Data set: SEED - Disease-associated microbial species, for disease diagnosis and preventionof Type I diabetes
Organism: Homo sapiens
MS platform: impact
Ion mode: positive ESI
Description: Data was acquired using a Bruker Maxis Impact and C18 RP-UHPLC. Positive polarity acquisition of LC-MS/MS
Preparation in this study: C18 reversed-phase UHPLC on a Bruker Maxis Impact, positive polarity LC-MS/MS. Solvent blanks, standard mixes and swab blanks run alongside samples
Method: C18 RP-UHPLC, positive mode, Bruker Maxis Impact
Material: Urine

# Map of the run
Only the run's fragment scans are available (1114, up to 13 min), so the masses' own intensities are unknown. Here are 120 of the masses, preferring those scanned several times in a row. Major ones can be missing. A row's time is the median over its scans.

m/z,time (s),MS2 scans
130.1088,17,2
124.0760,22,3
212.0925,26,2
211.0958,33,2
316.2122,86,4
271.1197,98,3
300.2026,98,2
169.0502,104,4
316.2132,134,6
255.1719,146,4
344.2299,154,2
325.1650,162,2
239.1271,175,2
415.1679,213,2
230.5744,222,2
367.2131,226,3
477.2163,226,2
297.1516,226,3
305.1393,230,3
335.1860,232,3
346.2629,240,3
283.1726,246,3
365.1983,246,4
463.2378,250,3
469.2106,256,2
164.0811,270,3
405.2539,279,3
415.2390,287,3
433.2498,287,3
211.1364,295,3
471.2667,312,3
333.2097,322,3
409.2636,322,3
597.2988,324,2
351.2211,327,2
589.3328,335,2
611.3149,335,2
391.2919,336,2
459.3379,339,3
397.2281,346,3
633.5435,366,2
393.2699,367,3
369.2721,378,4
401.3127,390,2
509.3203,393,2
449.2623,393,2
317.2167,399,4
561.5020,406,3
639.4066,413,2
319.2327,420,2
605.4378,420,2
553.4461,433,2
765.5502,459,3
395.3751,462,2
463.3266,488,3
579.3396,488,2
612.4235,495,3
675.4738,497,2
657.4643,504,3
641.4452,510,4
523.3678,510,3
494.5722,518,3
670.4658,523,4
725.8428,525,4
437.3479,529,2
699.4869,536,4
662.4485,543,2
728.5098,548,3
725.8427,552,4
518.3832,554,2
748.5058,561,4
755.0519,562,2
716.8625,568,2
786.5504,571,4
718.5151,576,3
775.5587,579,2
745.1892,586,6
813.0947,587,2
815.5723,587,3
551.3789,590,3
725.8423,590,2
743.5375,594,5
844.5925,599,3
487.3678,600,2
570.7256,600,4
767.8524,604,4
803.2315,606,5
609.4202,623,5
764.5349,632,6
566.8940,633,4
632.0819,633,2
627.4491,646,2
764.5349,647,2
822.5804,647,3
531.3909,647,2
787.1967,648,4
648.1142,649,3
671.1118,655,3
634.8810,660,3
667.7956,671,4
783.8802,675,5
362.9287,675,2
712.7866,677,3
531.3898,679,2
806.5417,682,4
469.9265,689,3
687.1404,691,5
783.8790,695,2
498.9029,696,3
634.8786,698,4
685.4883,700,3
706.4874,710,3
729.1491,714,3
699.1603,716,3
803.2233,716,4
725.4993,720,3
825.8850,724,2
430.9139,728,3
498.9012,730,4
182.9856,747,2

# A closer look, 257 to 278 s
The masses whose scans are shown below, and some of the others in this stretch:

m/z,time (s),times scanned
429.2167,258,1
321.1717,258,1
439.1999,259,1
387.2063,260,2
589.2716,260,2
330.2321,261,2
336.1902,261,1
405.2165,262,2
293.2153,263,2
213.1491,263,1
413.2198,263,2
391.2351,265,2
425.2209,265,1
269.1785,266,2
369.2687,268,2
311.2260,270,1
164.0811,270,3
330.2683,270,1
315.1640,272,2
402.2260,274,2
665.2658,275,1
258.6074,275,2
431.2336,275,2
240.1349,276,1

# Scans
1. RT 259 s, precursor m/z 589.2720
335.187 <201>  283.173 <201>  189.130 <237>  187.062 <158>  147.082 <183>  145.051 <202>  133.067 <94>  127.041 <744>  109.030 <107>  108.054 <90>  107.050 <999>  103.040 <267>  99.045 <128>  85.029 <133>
Composition C31H41O11+; not identified further. Confidence 0.92.
Peaks:
- m/z 85.029 C4H5O2+
- m/z 99.045 C5H7O2+
- m/z 103.040 C4H7O3+
- m/z 107.050 C7H7O+
- m/z 109.030 C6H5O2+
- m/z 127.041 C6H7O3+
- m/z 145.051 C6H9O4+
- m/z 147.082 C10H11O+
- m/z 187.062 C8H11O5+
- m/z 335.187 C19H27O5+

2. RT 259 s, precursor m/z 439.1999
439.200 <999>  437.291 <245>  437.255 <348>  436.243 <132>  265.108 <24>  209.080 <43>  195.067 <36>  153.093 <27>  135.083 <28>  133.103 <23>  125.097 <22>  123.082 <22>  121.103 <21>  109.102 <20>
Small ions: 109.102 C8H13+. No confident formula. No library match.

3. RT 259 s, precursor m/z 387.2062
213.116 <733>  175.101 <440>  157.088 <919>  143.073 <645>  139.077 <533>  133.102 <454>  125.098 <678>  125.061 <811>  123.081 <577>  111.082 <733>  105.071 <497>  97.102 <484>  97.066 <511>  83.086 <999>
Small ions: 97.102 C7H13+, 83.086 C6H11+. No confident formula. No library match.

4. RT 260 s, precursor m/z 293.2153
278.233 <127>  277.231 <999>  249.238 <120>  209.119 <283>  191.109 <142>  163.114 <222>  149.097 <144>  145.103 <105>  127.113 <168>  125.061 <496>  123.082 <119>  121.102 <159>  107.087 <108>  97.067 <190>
Small ions: 125.061 C7H9O2+, 121.102 C9H13+, 107.087 C8H11+. No confident formula. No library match.

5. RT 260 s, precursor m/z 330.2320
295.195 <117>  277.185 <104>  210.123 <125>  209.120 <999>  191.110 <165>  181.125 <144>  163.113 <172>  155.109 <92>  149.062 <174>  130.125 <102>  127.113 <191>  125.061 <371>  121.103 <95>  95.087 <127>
Best ion formula, uncertain: C17H32NO5+. A better scan would help confirm this. Much of the strong signal is not assigned to this ion.

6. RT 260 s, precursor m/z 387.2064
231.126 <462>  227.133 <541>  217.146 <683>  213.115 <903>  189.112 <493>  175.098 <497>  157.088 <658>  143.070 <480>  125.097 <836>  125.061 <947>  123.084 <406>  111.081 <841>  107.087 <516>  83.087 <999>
Best ion formula, uncertain: C19H31O8+. This ion alone may not settle the call. Confidence 0.61.
Peaks:
- m/z 83.087 C6H11+
- m/z 107.087 C8H11+
- m/z 111.081 C7H11O+
- m/z 125.061 C7H9O2+
- m/z 125.097 C8H13O+
- m/z 143.070 C7H11O3+
- m/z 175.098 C8H15O4+
- m/z 189.112 C9H17O4+ loss of C10H14O4

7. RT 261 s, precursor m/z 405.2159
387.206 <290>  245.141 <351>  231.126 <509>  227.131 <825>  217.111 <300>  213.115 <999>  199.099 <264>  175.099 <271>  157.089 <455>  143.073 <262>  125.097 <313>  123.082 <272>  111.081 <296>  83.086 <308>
Composition C19H33O9+; not identified further. Confidence 0.99.
Peaks:
- m/z 83.086 C6H11+
- m/z 111.081 C7H11O+
- m/z 123.082 C8H11O+
- m/z 125.097 C8H13O+
- m/z 199.099 C10H15O4+
- m/z 227.131 C12H19O4+ loss of C7H14O5
- m/z 245.141 C12H21O5+ loss of C7H12O4

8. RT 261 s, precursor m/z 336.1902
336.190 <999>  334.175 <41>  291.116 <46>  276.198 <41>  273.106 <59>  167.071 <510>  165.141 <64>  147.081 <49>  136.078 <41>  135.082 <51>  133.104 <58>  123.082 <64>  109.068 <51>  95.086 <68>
Small ions: 95.086 C7H11+. No confident formula. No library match.

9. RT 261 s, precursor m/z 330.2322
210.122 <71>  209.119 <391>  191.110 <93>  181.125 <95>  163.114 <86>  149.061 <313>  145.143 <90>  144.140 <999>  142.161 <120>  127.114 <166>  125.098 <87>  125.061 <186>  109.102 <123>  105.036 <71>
Small ions: 127.114 C8H15O+, 125.098 C8H13O+, 109.102 C8H13+. No confident formula. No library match.

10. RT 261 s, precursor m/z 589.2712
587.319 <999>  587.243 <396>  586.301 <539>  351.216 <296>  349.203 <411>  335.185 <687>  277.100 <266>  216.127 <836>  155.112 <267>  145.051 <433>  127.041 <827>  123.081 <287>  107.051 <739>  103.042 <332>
Best ion formula, uncertain: C31H41O11+. A better scan would help confirm this.

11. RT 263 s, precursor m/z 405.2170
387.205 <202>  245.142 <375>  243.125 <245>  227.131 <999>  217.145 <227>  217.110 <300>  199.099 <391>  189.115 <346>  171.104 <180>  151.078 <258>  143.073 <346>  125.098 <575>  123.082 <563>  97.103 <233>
Best ion formula, uncertain: C19H33O9+.

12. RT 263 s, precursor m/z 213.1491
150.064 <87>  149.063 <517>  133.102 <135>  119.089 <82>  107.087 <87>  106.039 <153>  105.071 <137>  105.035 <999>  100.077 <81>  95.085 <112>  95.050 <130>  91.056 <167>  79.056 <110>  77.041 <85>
Best ion formula, uncertain: C12H21O3+. A better scan would help confirm this. Confidence 0.79.
Peaks:
- m/z 95.050 C6H7O+ loss of C6H14O2
- m/z 95.085 C7H11+ loss of C5H10O3
- m/z 105.035 C7H5O+
- m/z 105.071 C8H9+
- m/z 107.087 C8H11+ loss of C4H10O3
- m/z 133.102 C10H13+

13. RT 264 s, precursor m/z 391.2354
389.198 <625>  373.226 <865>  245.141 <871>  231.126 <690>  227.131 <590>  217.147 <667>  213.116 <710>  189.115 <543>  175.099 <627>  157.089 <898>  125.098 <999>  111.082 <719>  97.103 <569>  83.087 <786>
Best ion formula, uncertain: C19H35O8+.
Peaks:
- m/z 83.087 C6H11+
- m/z 97.103 C7H13+
- m/z 111.082 C7H11O+
- m/z 125.098 C8H13O+
- m/z 175.099 C8H15O4+
- m/z 245.141 C12H21O5+ loss of C7H14O3
- m/z 373.226 C19H33O7+ loss of H2O

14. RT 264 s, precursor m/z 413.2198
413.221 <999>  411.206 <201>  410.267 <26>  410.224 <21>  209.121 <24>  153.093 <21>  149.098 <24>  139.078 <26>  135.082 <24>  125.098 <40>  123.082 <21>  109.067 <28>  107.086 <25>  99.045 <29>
Small ions: 125.098 C8H13O+. No confident formula. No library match.

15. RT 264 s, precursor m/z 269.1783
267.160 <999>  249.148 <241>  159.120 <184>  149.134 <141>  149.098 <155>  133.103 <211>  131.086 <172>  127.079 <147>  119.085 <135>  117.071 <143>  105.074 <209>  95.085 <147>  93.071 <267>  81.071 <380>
Best ion formula, uncertain: C15H25O4+. Confidence 0.79.
Peaks:
- m/z 81.071 C6H9+ loss of C9H16O4
- m/z 93.071 C7H9+ loss of C8H16O4
- m/z 95.085 C7H11+ loss of C8H14O4
- m/z 117.071 C9H9+
- m/z 119.085 C9H11+ loss of C6H14O4
- m/z 131.086 C10H11+
- m/z 133.103 C10H13+ loss of C5H12O4
- m/z 149.134 C11H17+ loss of C4H8O4

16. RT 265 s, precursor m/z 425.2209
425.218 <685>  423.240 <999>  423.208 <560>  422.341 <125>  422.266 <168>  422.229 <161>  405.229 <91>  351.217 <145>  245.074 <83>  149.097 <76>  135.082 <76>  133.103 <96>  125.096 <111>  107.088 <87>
Precursor loses C2H2O3 to 351.217. Small ions: 107.088 C8H11+. No confident formula. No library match.

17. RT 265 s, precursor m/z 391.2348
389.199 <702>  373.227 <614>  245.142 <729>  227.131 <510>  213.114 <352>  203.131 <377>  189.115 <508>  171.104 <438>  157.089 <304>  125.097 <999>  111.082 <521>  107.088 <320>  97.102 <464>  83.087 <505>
Best ion formula, uncertain: C19H35O8+.
Peaks:
- m/z 83.087 C6H11+
- m/z 97.102 C7H13+
- m/z 111.082 C7H11O+
- m/z 125.097 C8H13O+
- m/z 213.114 C11H17O4+ loss of C8H18O4
- m/z 373.227 C19H33O7+ loss of H2O

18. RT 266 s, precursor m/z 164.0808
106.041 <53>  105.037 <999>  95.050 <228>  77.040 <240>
Best ion formula, uncertain: C8H10N3O+. Much of the strong signal is not assigned to this ion.

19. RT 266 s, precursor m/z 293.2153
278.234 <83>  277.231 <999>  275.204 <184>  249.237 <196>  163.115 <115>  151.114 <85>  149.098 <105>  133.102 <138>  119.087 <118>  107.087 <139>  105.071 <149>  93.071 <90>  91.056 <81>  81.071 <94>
Best ion formula, uncertain: C18H29O3+. A better scan would help confirm this. Much of the strong signal is not assigned to this ion.

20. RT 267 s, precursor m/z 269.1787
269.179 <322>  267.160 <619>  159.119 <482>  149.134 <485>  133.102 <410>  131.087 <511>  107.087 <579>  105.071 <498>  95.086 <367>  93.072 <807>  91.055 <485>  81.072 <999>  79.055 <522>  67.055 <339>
Small ions: 149.134 C11H17+, 107.087 C8H11+, 93.072 C7H9+, 81.072 C6H9+, 79.055 C6H7+, 67.055 C5H7+. No confident formula. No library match.

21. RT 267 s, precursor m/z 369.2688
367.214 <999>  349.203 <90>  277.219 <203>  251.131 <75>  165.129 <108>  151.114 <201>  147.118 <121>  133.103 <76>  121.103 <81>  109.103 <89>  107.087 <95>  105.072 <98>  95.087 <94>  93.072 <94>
C21H37O5+; most likely C21H36O5 as [M+H]+. No structure assigned. Much of the strong signal is not assigned to this ion.

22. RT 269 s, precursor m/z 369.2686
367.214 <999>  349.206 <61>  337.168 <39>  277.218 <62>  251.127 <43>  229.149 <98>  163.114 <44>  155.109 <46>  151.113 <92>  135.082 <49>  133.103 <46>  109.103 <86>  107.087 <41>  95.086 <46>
Best ion formula, uncertain: C21H37O5+. A better scan would help confirm this. Much of the strong signal is not assigned to this ion.

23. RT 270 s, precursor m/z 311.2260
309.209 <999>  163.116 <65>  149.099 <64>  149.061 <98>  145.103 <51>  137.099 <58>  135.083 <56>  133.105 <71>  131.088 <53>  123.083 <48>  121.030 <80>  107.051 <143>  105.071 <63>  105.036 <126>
Best ion formula, uncertain: C18H31O4+. A better scan would help confirm this.

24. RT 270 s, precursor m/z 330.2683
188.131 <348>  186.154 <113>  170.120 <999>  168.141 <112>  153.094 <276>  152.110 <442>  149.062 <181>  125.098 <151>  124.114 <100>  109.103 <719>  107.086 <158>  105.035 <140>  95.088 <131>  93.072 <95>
Best ion formula, uncertain: C18H36NO4+. A better scan would help confirm this. Confidence 0.90.
Peaks:
- m/z 93.072 C7H9+
- m/z 105.035 C7H5O+
- m/z 107.086 C8H11+
- m/z 109.103 C8H13+
- m/z 124.114 C8H14N+
- m/z 125.098 C8H13O+
- m/z 149.062 C9H9O2+
- m/z 170.120 C9H16NO2+ loss of C9H20O2

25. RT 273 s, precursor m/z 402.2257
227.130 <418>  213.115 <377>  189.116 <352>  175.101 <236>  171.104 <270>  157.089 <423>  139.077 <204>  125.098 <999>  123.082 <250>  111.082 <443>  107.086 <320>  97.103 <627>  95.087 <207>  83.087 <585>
Small ions: 107.086 C8H11+, 97.103 C7H13+, 95.087 C7H11+, 83.087 C6H11+. No confident formula. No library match.

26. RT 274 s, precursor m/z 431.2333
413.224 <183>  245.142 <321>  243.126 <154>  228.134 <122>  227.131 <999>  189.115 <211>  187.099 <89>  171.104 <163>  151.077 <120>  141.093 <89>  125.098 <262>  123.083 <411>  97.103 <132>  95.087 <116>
Precursor loses H2O to 413.224. Small ions: 95.087 C7H11+. No confident formula. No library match.

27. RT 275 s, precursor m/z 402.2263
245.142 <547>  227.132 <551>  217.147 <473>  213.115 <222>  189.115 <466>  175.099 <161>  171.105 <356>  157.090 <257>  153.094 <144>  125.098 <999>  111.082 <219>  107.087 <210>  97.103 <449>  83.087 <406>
Small ions: 125.098 C8H13O+, 111.082 C7H11O+, 107.087 C8H11+, 97.103 C7H13+, 83.087 C6H11+. No confident formula. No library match.

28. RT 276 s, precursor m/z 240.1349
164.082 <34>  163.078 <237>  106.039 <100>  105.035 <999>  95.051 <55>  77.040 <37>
Formula candidates: C11H18N3O3+ 0.59. The first would be C11H17N3O3 as [M+H]+. Assuming C11H18N3O3+: assigned product ions: 105.035 C7H5O+, 95.051 C6H7O+. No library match.

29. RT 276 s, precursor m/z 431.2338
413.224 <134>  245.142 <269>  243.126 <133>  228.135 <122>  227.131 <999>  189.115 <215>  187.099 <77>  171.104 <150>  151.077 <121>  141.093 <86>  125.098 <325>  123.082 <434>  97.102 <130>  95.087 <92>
Precursor loses H2O to 413.224. Small ions: 125.098 C8H13O+, 123.082 C8H11O+, 97.102 C7H13+, 95.087 C7H11+. No confident formula. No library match.

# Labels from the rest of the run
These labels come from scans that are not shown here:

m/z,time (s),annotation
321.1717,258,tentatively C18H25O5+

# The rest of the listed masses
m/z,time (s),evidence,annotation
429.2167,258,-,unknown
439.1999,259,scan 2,unknown
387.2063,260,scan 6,tentatively C19H31O8+
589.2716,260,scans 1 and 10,C31H41O11+
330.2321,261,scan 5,tentatively C17H32NO5+ (the spectrum may be mixed)
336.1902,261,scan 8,unknown
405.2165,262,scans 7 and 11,C19H33O9+
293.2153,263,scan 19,tentatively C18H29O3+ (the spectrum may be mixed)
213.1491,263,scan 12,tentatively C12H21O3+
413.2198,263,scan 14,unknown
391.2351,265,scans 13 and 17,tentatively C19H35O8+
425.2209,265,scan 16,unknown
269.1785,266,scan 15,tentatively C15H25O4+
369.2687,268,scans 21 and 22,probably C21H36O5 [M+H]+ (the spectrum may be mixed)
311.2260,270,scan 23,tentatively C18H31O4+
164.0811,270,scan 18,tentatively C8H10N3O+ (the spectrum may be mixed)
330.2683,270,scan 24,tentatively C18H36NO4+
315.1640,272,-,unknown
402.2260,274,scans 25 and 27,unknown
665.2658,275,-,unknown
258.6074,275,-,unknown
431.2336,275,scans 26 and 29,unknown
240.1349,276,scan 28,unknown